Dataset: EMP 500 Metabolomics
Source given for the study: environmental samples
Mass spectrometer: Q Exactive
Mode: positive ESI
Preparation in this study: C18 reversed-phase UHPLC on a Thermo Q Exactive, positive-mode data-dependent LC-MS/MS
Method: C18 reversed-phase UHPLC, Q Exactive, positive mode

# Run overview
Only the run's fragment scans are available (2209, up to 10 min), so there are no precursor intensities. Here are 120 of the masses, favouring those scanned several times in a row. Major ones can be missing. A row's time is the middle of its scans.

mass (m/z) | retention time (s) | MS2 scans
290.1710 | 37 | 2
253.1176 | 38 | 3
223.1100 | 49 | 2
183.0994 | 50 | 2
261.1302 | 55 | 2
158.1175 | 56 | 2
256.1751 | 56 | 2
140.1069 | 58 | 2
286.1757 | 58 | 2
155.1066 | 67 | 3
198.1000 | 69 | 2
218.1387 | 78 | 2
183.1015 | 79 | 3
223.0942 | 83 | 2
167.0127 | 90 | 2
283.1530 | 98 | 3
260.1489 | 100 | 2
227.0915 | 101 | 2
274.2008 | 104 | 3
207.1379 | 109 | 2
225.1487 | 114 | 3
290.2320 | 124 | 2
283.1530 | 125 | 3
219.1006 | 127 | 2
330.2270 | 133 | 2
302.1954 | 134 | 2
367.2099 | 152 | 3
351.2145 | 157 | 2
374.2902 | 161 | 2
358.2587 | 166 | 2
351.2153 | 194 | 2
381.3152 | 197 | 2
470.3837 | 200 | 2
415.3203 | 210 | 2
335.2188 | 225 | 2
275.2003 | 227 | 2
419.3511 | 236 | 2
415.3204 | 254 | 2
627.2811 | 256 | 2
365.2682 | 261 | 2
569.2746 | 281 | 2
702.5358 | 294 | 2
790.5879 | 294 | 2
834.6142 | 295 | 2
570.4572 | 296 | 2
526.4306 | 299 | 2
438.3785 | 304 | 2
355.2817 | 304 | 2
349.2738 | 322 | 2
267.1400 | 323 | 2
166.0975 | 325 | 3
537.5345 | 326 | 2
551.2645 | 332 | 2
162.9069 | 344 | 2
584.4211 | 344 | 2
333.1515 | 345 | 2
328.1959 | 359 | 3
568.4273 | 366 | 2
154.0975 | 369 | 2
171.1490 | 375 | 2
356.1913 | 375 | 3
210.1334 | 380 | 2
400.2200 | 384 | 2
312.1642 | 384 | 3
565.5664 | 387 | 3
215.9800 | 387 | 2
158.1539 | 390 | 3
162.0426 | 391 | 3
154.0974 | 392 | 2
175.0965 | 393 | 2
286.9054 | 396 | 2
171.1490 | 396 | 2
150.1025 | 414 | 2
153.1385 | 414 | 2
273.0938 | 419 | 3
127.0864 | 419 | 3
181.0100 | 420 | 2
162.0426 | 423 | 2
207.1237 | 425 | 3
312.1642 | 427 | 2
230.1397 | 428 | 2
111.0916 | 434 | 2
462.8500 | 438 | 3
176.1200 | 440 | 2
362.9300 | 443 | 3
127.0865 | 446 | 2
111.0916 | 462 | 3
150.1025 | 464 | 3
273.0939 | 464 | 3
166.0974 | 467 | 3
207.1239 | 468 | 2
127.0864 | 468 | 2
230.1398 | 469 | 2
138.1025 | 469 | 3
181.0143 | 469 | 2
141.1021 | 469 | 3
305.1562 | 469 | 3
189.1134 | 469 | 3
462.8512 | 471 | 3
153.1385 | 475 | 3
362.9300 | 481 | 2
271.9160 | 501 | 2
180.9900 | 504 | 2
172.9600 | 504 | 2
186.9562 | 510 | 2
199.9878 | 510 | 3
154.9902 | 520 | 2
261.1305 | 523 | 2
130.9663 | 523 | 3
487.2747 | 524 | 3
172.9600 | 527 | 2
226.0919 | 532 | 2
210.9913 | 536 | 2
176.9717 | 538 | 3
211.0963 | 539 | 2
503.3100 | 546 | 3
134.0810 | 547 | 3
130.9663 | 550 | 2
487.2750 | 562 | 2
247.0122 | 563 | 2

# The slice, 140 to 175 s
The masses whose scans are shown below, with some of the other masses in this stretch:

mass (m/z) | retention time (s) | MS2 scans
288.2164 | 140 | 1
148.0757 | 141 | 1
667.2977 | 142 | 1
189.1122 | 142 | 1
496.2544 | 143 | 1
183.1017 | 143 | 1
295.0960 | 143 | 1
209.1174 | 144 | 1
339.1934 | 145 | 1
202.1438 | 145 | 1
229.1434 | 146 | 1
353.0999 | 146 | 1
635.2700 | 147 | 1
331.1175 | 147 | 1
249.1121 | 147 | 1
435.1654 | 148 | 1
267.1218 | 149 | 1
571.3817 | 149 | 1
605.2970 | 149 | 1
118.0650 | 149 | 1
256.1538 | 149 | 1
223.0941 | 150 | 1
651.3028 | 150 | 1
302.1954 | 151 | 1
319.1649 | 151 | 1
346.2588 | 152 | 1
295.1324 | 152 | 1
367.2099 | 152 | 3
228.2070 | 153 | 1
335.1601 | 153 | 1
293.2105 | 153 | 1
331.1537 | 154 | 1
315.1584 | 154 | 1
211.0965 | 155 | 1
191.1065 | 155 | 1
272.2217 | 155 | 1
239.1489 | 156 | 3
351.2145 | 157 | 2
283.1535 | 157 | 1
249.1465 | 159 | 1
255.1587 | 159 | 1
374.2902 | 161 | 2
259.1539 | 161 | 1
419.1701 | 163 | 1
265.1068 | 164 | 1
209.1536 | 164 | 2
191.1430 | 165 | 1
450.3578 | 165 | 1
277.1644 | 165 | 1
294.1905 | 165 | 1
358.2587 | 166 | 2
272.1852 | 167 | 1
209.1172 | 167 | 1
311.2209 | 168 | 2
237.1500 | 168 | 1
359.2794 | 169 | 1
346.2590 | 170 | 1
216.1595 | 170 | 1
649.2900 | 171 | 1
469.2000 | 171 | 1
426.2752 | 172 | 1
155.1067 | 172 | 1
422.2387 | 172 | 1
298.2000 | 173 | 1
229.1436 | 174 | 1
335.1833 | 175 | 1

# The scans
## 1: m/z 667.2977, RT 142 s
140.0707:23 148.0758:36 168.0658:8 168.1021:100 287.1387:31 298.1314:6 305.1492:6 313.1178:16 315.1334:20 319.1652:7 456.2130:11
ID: By mass alone: 168.0658 C8H10NO3+, 140.0707 C7H10NO2+. No formula scored well. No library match.

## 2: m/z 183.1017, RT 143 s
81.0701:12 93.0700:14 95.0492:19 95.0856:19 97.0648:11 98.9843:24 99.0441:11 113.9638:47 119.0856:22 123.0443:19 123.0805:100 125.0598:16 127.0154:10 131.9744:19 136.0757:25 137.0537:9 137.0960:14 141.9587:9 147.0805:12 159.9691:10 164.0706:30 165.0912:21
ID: Likely formula C10H14O3 ([M+H]+, ion C10H15O3+). Estimated probability 0.77.
Peak assignments:
165.0912 = C10H13O2+ (loss of H2O)
147.0805 = C10H11O+ (loss of 2 H2O)
137.0960 = C9H13O+ (loss of CH2O2)
125.0598 = C7H9O2+ (loss of C3H6O)
123.0805 = C8H11O+ (loss of C2H4O2)
123.0443 = C7H7O2+ (loss of C3H8O)
119.0856 = C9H11+ (loss of CH2O2 + H2O)
99.0441 = C5H7O2+ (loss of C5H8O)
97.0648 = C6H9O+ (loss of C4H6O2)
95.0856 = C7H11+ (loss of C3H4O3)
95.0492 = C6H7O+ (loss of C4H8O2)
93.0700 = C7H9+ (loss of C3H6O3)
81.0701 = C6H9+ (loss of C4H6O3)

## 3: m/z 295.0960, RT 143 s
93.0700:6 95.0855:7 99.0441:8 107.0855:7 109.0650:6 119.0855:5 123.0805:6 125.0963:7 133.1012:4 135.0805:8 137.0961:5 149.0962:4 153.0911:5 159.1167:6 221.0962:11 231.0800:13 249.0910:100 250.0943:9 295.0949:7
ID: Likely formula C18H14O4 ([M+H]+, ion C18H15O4+). Estimated probability 0.84.
Peak assignments:
295.0949 = precursor
249.0910 = C17H13O2+ (loss of CH2O2)
231.0800 = C17H11O+ (loss of CH2O2 + H2O)
221.0962 = C16H13O+ (loss of C2H2O3)
109.0650 = C7H9O+ (loss of C11H6O3)
99.0441 = C5H7O2+ (loss of C13H8O2)
93.0700 = C7H9+

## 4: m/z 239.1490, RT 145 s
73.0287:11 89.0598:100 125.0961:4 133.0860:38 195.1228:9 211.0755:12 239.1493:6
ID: Likely pentaethylene glycol, OCCOCCOCCOCCOCCO (C10H22O6, [M+H]+). Estimated probability 0.84.
Ranked candidates for C10H22O6 [M+H]+:
pentaethylene glycol, OCCOCCOCCOCCOCCO 0.84
other 0.16
Peak assignments:
239.1493 = precursor
195.1228 = C8H19O5+ (loss of C2H4O)
133.0860 = C6H13O3+ from *CCOCCOCCO
125.0961 = C8H13O+
89.0598 = C4H9O2+ from *CCOCCO
73.0287 = C3H5O2+

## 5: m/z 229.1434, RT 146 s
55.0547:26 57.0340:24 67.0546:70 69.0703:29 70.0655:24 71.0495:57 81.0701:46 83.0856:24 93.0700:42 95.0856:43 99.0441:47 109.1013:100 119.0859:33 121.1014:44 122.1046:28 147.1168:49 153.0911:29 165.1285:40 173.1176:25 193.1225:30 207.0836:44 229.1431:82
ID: Precursor loses 2 H2O to 193.1225, CH2O2 + H2O to 165.1285, C6H10O4 to 83.0856. By mass alone: 173.1176 C9H17O3+, 121.1014 C9H13+, 109.1013 C8H13+, 99.0441 C5H7O2+, 95.0856 C7H11+, 93.0700 C7H9+, 83.0856 C6H11+, 81.0701 C6H9+, 71.0495 C4H7O+, 70.0655 C4H8N+, 69.0703 C5H9+, 67.0546 C5H7+, 57.0340 C3H5O+, 55.0547 C4H7+. Commonly read as 70.0655 (proline immonium), though other structures fit. No formula scored well. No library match.

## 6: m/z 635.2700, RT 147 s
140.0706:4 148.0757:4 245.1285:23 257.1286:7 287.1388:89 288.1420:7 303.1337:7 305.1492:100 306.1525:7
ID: Tentative composition C33H39N4O9+. Estimated probability 0.76. Class: Tetrapyrroles and derivatives.
Peak assignments:
305.1492 = C16H21N2O4+
303.1337 = C16H19N2O4+
287.1388 = C16H19N2O3+
257.1286 = C15H17N2O2+
245.1285 = C14H17N2O2+
148.0757 = C9H10NO+
140.0706 = C7H10NO2+

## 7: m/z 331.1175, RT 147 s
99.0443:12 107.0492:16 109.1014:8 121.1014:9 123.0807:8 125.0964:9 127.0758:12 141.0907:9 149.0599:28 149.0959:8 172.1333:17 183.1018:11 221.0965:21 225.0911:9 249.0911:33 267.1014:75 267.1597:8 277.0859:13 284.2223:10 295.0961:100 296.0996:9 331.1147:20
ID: Likely formula C18H18O6 ([M+H]+, ion C18H19O6+). Estimated probability 0.76.
Peak assignments:
331.1147 = precursor
295.0961 = C18H15O4+ (loss of 2 H2O)
277.0859 = C18H13O3+ (loss of 3 H2O)
267.1014 = C17H15O3+ (loss of CH2O2 + H2O)
249.0911 = C17H13O2+
225.0911 = C15H13O2+ (loss of C3H6O4)
221.0965 = C16H13O+ (loss of C2H6O5)
183.1018 = C10H15O3+ (loss of C8H4O3)
149.0959 = C10H13O+ (loss of C8H6O5)
149.0599 = C9H9O2+ (loss of C9H10O4)
141.0907 = C8H13O2+ (loss of C10H6O4)
127.0758 = C7H11O2+
125.0964 = C8H13O+
123.0807 = C8H11O+
121.1014 = C9H13+
109.1014 = C8H13+
107.0492 = C7H7O+
99.0443 = C5H7O2+

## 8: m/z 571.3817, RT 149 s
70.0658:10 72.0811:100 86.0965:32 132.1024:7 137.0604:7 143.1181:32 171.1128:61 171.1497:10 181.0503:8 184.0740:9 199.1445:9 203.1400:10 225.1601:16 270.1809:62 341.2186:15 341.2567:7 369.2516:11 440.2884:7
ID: Likely formula C27H50N6O7 ([M+H]+, ion C27H51N6O7+). Estimated probability 0.97.
Peak assignments:
341.2186 = C16H29N4O4+
270.1809 = C13H24N3O3+
225.1601 = C12H21N2O2+
203.1400 = C9H19N2O3+
199.1445 = C10H19N2O2+
171.1497 = C9H19N2O+
171.1128 = C8H15N2O2+
143.1181 = C7H15N2O+
137.0604 = C8H9O2+
132.1024 = C6H14NO2+
86.0965 = C5H12N+
72.0811 = C4H10N+
70.0658 = C4H8N+

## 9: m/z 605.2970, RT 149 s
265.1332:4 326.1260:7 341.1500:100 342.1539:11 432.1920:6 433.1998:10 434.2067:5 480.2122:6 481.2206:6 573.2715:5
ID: Likely formula C33H40N4O7 ([M+H]+, ion C33H41N4O7+). Estimated probability 0.90.
Peak assignments:
573.2715 = C32H37N4O6+ (loss of CH4O)
480.2122 = C26H30N3O6+ (loss of C7H11NO)
434.2067 = C25H28N3O4+ (loss of C8H13NO3)
432.1920 = C25H26N3O4+ (loss of C8H15NO3)
341.1500 = C19H21N2O4+
265.1332 = C17H17N2O+

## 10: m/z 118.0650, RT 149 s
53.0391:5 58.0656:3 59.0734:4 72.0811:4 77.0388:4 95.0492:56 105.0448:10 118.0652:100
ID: Tentative composition C8H8N+.

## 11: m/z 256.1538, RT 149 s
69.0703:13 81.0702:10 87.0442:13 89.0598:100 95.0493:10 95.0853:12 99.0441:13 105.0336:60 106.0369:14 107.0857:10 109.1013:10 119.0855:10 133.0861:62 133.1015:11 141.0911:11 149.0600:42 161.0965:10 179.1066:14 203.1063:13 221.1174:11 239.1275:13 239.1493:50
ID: Likely formula C13H18O4 ([M+NH4]+, ion C13H22NO4+). A better scan would help confirm this. Estimated probability 0.92.
Peak assignments:
239.1275 = C13H19O4+ (loss of NH3)
221.1174 = C13H17O3+ (loss of H2O + NH3)
203.1063 = C13H15O2+ (loss of 2 H2O + NH3)
179.1066 = C11H15O2+ (loss of C2H7NO2)
161.0965 = C11H13O+
141.0911 = C8H13O2+ (loss of C5H9NO2)
133.1015 = C10H13+ (loss of C3H9NO4)
133.0861 = C6H13O3+ (loss of C7H9NO)
119.0855 = C9H11+ (loss of C4H11NO4)
109.1013 = C8H13+ (loss of C5H9NO4)
107.0857 = C8H11+ (loss of C5H11NO4)
105.0336 = C7H5O+
99.0441 = C5H7O2+ (loss of C8H15NO2)
95.0853 = C7H11+ (loss of C6H11NO4)
95.0493 = C6H7O+ (loss of C7H15NO3)
89.0598 = C4H9O2+ (loss of C9H13NO2)
87.0442 = C4H7O2+ (loss of C9H15NO2)
81.0702 = C6H9+ (loss of C7H13NO4)
69.0703 = C5H9+ (loss of C8H13NO4)

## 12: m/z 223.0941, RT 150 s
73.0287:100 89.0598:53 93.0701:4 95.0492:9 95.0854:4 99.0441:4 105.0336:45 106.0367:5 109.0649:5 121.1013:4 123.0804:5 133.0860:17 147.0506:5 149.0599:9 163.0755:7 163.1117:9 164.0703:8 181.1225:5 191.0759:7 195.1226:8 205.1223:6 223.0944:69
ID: Likely formula C10H16O4 ([M+Na]+, ion C10H16NaO4+). Estimated probability 0.77.
Peak assignments:
223.0944 = precursor
163.0755 = C10H11O2+
149.0599 = C9H9O2+
133.0860 = C6H13O3+ (loss of C4H3NaO)
123.0804 = C8H11O+ (loss of C2H5NaO3)
121.1013 = C9H13+ (loss of CH3NaO4)
109.0649 = C7H9O+ (loss of C3H7NaO3)
105.0336 = C7H5O+
99.0441 = C5H7O2+ (loss of C5H9NaO2)
95.0854 = C7H11+ (loss of C3H5NaO4)
95.0492 = C6H7O+ (loss of C4H9NaO3)
93.0701 = C7H9+ (loss of C3H7NaO4)
89.0598 = C4H9O2+ (loss of C6H7NaO2)
73.0287 = C3H5O2+ (loss of C7H11NaO2)

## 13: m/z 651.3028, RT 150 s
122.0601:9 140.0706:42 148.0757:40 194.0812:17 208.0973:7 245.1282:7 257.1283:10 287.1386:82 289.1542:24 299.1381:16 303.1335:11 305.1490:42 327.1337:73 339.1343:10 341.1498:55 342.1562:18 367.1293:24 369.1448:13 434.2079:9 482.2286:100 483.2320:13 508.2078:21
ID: Likely formula C34H42N4O9 ([M+H]+, ion C34H43N4O9+). Estimated probability 0.75.
Peak assignments:
508.2078 = C27H30N3O7+ (loss of C7H13NO2)
482.2286 = C26H32N3O6+ (loss of C8H11NO3)
434.2079 = C25H28N3O4+
369.1448 = C20H21N2O5+
367.1293 = C20H19N2O5+
341.1498 = C19H21N2O4+
339.1343 = C19H19N2O4+
327.1337 = C18H19N2O4+
305.1490 = C16H21N2O4+
303.1335 = C16H19N2O4+
299.1381 = C17H19N2O3+
289.1542 = C16H21N2O3+
287.1386 = C16H19N2O3+
257.1283 = C15H17N2O2+
245.1282 = C14H17N2O2+
208.0973 = C11H14NO3+
194.0812 = C10H12NO3+
148.0757 = C9H10NO+
140.0706 = C7H10NO2+
122.0601 = C7H8NO+

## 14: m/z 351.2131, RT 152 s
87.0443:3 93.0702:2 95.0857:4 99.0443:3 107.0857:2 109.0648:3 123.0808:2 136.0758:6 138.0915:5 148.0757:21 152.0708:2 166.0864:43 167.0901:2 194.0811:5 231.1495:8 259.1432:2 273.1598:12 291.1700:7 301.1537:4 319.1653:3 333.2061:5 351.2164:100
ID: Tentative composition C18H32NaO5+. This ion alone may not settle the call.

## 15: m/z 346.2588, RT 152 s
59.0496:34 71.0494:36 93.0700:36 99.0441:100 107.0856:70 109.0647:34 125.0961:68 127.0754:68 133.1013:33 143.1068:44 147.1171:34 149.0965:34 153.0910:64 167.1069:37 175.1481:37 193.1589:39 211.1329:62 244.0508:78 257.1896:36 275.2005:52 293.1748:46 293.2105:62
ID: Tentative composition C18H36NO5+. Estimated probability 0.88.
Peak assignments:
293.2105 = C18H29O3+ (loss of 2 H2O + NH3)
275.2005 = C18H27O2+
257.1896 = C18H25O+
175.1481 = C13H19+
167.1069 = C10H15O2+
153.0910 = C9H13O2+
149.0965 = C10H13O+
147.1171 = C11H15+
143.1068 = C8H15O2+
133.1013 = C10H13+
127.0754 = C7H11O2+
125.0961 = C8H13O+
109.0647 = C7H9O+
107.0856 = C8H11+
99.0441 = C5H7O2+
93.0700 = C7H9+
71.0494 = C4H7O+
59.0496 = C3H7O+

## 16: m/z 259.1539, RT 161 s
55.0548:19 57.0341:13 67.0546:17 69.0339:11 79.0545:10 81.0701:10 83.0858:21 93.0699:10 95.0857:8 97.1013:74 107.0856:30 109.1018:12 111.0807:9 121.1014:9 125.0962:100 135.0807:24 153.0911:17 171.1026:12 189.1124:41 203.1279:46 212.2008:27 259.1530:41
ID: Composition C13H23O5+; not identified further. Estimated probability 1.00.
Peak assignments:
259.1530 = precursor
203.1279 = C10H19O4+ (loss of C3H4O)
189.1124 = C9H17O4+ (loss of C4H6O)
153.0911 = C9H13O2+ (loss of C4H10O3)
135.0807 = C9H11O+
125.0962 = C8H13O+ (loss of C5H10O4)
121.1014 = C9H13+ (loss of C4H10O5)
111.0807 = C7H11O+ (loss of C6H12O4)
109.1018 = C8H13+ (loss of C5H10O5)
107.0856 = C8H11+ (loss of C5H12O5)
97.1013 = C7H13+ (loss of C6H10O5)
95.0857 = C7H11+ (loss of C6H12O5)
93.0699 = C7H9+ (loss of C6H14O5)
83.0858 = C6H11+ (loss of C7H12O5)
81.0701 = C6H9+ (loss of C7H14O5)
79.0545 = C6H7+ (loss of C7H16O5)
69.0339 = C4H5O+ (loss of C9H18O4)
67.0546 = C5H7+ (loss of C8H16O5)
57.0341 = C3H5O+
55.0548 = C4H7+

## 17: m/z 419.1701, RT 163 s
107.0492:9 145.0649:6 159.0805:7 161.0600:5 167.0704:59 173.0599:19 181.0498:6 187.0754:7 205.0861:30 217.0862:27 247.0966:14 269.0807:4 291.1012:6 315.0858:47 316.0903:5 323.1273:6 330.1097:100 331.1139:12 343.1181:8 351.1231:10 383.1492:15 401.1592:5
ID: C22H26O8, [M+H]+: syringaresinol or an isomer (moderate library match). COc1cc(C2OCC3C(c4cc(OC)c(O)c(OC)c4)OCC23)cc(OC)c1O.
Peak assignments:
351.1231 = C21H19O5+
343.1181 = C19H19O6+ (loss of C3H8O2)
330.1097 = C18H18O6+•
315.0858 = C17H15O6+ (loss of C5H12O2)
291.1012 = C19H15O3+
247.0966 = C14H15O4+ (loss of C8H12O4)
217.0862 = C13H13O3+
205.0861 = C12H13O3+
187.0754 = C12H11O2+
181.0498 = C9H9O4+
173.0599 = C11H9O2+
167.0704 = C9H11O3+
145.0649 = C10H9O+
107.0492 = C7H7O+

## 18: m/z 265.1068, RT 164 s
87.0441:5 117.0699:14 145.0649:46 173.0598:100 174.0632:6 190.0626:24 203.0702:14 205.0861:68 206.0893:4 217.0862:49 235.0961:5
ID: Composition C14H17O5+; not identified further. Estimated probability 1.00.
Peak assignments:
235.0961 = C13H15O4+ (loss of CH2O)
217.0862 = C13H13O3+ (loss of CH4O2)
205.0861 = C12H13O3+ (loss of C2H4O2)
203.0702 = C12H11O3+ (loss of C2H6O2)
190.0626 = C11H10O3+•
173.0598 = C11H9O2+ (loss of C3H8O3)
145.0649 = C10H9O+ (loss of C4H8O4)
117.0699 = C9H9+ (loss of C5H8O5)
87.0441 = C4H7O2+ (loss of C10H10O3)

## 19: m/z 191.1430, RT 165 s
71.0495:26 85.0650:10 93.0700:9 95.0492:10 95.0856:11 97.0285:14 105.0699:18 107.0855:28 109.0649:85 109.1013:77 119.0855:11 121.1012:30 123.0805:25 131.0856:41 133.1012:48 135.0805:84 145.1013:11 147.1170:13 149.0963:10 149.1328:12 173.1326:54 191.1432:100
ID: Composition C13H19O+; not identified further. Estimated probability 1.00.
Peak assignments:
191.1432 = precursor
173.1326 = C13H17+ (loss of H2O)
149.1328 = C11H17+ (loss of C2H2O)
149.0963 = C10H13O+ (loss of C3H6)
147.1170 = C11H15+ (loss of C2H4O)
145.1013 = C11H13+ (loss of C2H6O)
135.0805 = C9H11O+ (loss of C4H8)
133.1012 = C10H13+ (loss of C3H6O)
131.0856 = C10H11+ (loss of C3H8O)
123.0805 = C8H11O+ (loss of C5H8)
121.1012 = C9H13+ (loss of C4H6O)
119.0855 = C9H11+ (loss of C4H8O)
109.1013 = C8H13+ (loss of C5H6O)
109.0649 = C7H9O+ (loss of C6H10)
107.0855 = C8H11+ (loss of C5H8O)
105.0699 = C8H9+ (loss of C5H10O)
95.0856 = C7H11+ (loss of C6H8O)
95.0492 = C6H7O+ (loss of C7H12)
93.0700 = C7H9+ (loss of C6H10O)
85.0650 = C5H9O+ (loss of C8H10)
71.0495 = C4H7O+ (loss of C9H12)

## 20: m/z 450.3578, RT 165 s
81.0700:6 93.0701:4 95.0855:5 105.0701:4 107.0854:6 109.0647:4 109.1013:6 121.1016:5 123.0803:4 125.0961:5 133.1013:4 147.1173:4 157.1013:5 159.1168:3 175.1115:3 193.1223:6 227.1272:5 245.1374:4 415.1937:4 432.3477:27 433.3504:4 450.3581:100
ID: Composition C27H48NO4+; not identified further. Estimated probability 1.00.
Peak assignments:
450.3581 = precursor
432.3477 = C27H46NO3+ (loss of H2O)
227.1272 = C12H19O4+
193.1223 = C12H17O2+
175.1115 = C12H15O+
159.1168 = C12H15+
157.1013 = C12H13+
147.1173 = C11H15+
133.1013 = C10H13+
125.0961 = C8H13O+
123.0803 = C8H11O+
121.1016 = C9H13+
109.1013 = C8H13+
109.0647 = C7H9O+
107.0854 = C8H11+
105.0701 = C8H9+
95.0855 = C7H11+
93.0701 = C7H9+
81.0700 = C6H9+

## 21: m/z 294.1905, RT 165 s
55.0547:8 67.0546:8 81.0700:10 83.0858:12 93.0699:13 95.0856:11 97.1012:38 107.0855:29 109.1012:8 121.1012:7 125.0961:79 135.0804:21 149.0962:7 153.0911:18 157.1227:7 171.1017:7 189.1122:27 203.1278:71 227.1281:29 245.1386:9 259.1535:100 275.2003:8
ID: Likely the lipid MG 10:1;O2 (C13H24O6, [M+NH4]+). Estimated probability 0.75.
Peak assignments:
259.1535 = C13H23O5+ (loss of H2O + NH3)
245.1386 = C12H21O5+
227.1281 = C12H19O4+
203.1278 = C10H19O4+ (loss of C3H9NO2)
189.1122 = C9H17O4+ (loss of C4H11NO2)
157.1227 = C9H17O2+ (loss of C4H11NO4)
153.0911 = C9H13O2+
149.0962 = C10H13O+
135.0804 = C9H11O+
125.0961 = C8H13O+
121.1012 = C9H13+
109.1012 = C8H13+
107.0855 = C8H11+
97.1012 = C7H13+ (loss of C6H15NO6)
95.0856 = C7H11+
93.0699 = C7H9+
83.0858 = C6H11+
81.0700 = C6H9+
67.0546 = C5H7+
55.0547 = C4H7+

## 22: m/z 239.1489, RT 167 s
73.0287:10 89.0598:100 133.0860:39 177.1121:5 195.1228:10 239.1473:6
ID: Likely pentaethylene glycol, OCCOCCOCCOCCOCCO (C10H22O6, [M+H]+). Estimated probability 0.85. Class: Organooxygen compounds.
Ranked candidates for C10H22O6 [M+H]+:
pentaethylene glycol, OCCOCCOCCOCCOCCO 0.85
other 0.15
Peak assignments:
239.1473 = precursor
195.1228 = C8H19O5+ (loss of C2H4O)
177.1121 = C8H17O4+ from *CCOCCOCCOCCO
133.0860 = C6H13O3+ from *CCOCCOCCO
89.0598 = C4H9O2+ from *CCOCCO
73.0287 = C3H5O2+

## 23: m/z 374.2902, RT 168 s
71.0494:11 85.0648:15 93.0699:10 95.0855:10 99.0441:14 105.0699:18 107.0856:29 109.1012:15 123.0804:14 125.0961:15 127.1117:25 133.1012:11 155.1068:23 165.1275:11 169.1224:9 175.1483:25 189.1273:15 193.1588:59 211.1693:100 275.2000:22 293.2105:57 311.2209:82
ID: Tentative composition C20H40NO5+. A better scan would help confirm this. Estimated probability 0.86.
Peak assignments:
311.2209 = C18H31O4+
293.2105 = C18H29O3+
275.2000 = C18H27O2+
211.1693 = C13H23O2+ (loss of C7H17NO3)
193.1588 = C13H21O+
189.1273 = C13H17O+
175.1483 = C13H19+
169.1224 = C10H17O2+
165.1275 = C11H17O+
155.1068 = C9H15O2+
133.1012 = C10H13+
127.1117 = C8H15O+
125.0961 = C8H13O+
123.0804 = C8H11O+
109.1012 = C8H13+
107.0856 = C8H11+
105.0699 = C8H9+
99.0441 = C5H7O2+
95.0855 = C7H11+
93.0699 = C7H9+
85.0648 = C5H9O+
71.0494 = C4H7O+

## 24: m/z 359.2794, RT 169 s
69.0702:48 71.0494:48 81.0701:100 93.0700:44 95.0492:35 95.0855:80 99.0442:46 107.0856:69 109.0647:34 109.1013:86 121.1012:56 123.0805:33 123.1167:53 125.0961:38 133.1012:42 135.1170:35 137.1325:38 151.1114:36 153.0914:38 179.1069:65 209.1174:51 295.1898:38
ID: By mass alone: 137.1325 C10H17+, 135.1170 C10H15+, 133.1012 C10H13+, 125.0961 C8H13O+, 123.1167 C9H15+, 123.0805 C8H11O+, 121.1012 C9H13+, 109.1013 C8H13+, 107.0856 C8H11+, 99.0442 C5H7O2+, 95.0855 C7H11+, 95.0492 C6H7O+, 93.0700 C7H9+, 81.0701 C6H9+, 71.0494 C4H7O+, 69.0702 C5H9+. No formula scored well. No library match.

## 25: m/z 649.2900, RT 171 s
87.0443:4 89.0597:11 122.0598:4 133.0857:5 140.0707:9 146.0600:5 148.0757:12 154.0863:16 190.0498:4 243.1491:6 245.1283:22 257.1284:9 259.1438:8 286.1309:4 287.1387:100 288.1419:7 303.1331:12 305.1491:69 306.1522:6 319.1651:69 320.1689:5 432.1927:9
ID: By mass alone: 154.0863 C8H12NO2+, 140.0707 C7H10NO2+, 89.0597 C4H9O2+. Formula candidates: C39H41N2O7+ 0.10. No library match.

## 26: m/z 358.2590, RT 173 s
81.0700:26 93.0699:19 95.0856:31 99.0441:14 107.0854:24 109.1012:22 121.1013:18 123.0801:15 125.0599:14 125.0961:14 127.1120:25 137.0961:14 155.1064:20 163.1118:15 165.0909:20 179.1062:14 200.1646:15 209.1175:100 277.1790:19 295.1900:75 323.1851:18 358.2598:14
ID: Tentative composition C19H36NO5+. Estimated probability 0.55.
Peak assignments:
358.2598 = precursor
295.1900 = C17H27O4+
277.1790 = C17H25O3+
200.1646 = C11H22NO2+ (loss of C8H14O3)
179.1062 = C11H15O2+
165.0909 = C10H13O2+
163.1118 = C11H15O+
155.1064 = C9H15O2+
137.0961 = C9H13O+
127.1120 = C8H15O+
125.0961 = C8H13O+
125.0599 = C7H9O2+
123.0801 = C8H11O+
121.1013 = C9H13+
109.1012 = C8H13+
107.0854 = C8H11+
99.0441 = C5H7O2+
95.0856 = C7H11+
93.0699 = C7H9+
81.0700 = C6H9+

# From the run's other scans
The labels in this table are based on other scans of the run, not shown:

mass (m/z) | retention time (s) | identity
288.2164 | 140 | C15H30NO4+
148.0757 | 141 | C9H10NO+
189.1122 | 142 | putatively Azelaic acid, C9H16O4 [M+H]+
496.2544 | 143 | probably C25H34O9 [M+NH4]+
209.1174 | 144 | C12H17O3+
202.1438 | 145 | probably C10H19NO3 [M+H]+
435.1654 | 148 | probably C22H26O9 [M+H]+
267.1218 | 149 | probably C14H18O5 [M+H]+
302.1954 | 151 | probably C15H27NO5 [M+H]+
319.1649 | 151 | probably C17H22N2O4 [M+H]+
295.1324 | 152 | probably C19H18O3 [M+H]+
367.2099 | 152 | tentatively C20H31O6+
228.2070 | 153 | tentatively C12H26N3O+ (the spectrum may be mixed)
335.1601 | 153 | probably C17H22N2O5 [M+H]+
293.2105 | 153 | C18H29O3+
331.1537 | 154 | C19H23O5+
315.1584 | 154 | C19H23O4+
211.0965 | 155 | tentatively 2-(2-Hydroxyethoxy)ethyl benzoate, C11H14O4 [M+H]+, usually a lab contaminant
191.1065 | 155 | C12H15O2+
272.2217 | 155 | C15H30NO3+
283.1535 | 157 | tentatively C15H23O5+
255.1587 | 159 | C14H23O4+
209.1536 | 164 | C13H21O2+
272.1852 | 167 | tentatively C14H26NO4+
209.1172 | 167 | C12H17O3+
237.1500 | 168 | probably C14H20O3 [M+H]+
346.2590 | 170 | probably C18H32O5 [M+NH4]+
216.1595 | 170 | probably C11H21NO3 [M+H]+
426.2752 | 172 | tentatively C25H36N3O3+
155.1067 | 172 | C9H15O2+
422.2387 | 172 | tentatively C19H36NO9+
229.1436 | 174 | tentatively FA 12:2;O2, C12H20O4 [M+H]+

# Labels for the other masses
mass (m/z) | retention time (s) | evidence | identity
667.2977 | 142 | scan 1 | unknown
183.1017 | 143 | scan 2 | probably C10H14O3 [M+H]+
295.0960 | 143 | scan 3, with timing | probably [M+H-2H2O]+ of the molecule that gives 331.1175 (C18H18O6)
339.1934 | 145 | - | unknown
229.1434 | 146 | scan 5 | unknown
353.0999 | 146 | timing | probably [M+Na]+ of the molecule that gives 331.1175 (C18H18O6)
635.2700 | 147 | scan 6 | tentatively C33H39N4O9+
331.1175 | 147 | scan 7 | probably C18H18O6 [M+H]+
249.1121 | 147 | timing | probably [M+H-H2O]+ of the molecule that gives 267.1218 (C14H18O5)
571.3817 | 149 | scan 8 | probably C27H50N6O7 [M+H]+
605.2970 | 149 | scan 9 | probably C33H40N4O7 [M+H]+
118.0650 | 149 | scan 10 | tentatively C8H8N+
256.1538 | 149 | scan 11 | probably C13H18O4 [M+NH4]+
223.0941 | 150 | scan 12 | probably C10H16O4 [M+Na]+
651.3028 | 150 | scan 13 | probably C34H42N4O9 [M+H]+
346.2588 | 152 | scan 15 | tentatively C18H36NO5+
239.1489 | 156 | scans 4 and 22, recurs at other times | likely pentaethylene glycol, C10H22O6 [M+H]+, usually a lab contaminant (perhaps background, or a peak's tail)
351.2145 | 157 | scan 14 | tentatively C18H32NaO5+
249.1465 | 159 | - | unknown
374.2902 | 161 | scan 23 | tentatively C20H40NO5+
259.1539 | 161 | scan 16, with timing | probably [M+H-H2O]+ of the molecule that gives 294.1905 (likely MG 10:1;O2)
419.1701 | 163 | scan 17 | tentatively syringaresinol or an isomer, C22H26O8 [M+H]+
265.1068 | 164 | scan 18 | C14H17O5+
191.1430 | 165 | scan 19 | C13H19O+
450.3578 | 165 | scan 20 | C27H48NO4+
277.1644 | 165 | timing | probably [M+H]+ of the molecule that gives 294.1905 (likely MG 10:1;O2)
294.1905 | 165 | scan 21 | likely MG 10:1;O2, C13H24O6 [M+NH4]+
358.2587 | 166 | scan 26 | tentatively C19H36NO5+
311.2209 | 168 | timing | probably [M+H-H2O]+ of the molecule that gives 346.2590 (C18H32O5)
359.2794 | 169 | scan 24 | unknown
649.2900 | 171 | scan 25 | unknown
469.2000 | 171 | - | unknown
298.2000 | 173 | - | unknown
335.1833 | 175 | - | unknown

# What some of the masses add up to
- At 147 s, 3 masses probably come from one molecule, C18H18O6: 331.1175 [M+H]+, 353.0999 [M+Na]+ and 295.0960 [M+H-2H2O]+.
- At 149 s, 2 masses probably come from one molecule, C14H18O5: 267.1218 [M+H]+ and 249.1121 [M+H-H2O]+.
- At 165 s, 3 masses probably come from one molecule, likely MG 10:1;O2 (C13H24O6): 294.1905 [M+NH4]+, 277.1644 [M+H]+ and 259.1539 [M+H-H2O]+.
- At 170 s, 2 masses probably come from one molecule, C18H32O5: 346.2590 [M+NH4]+ and 311.2209 [M+H-H2O]+.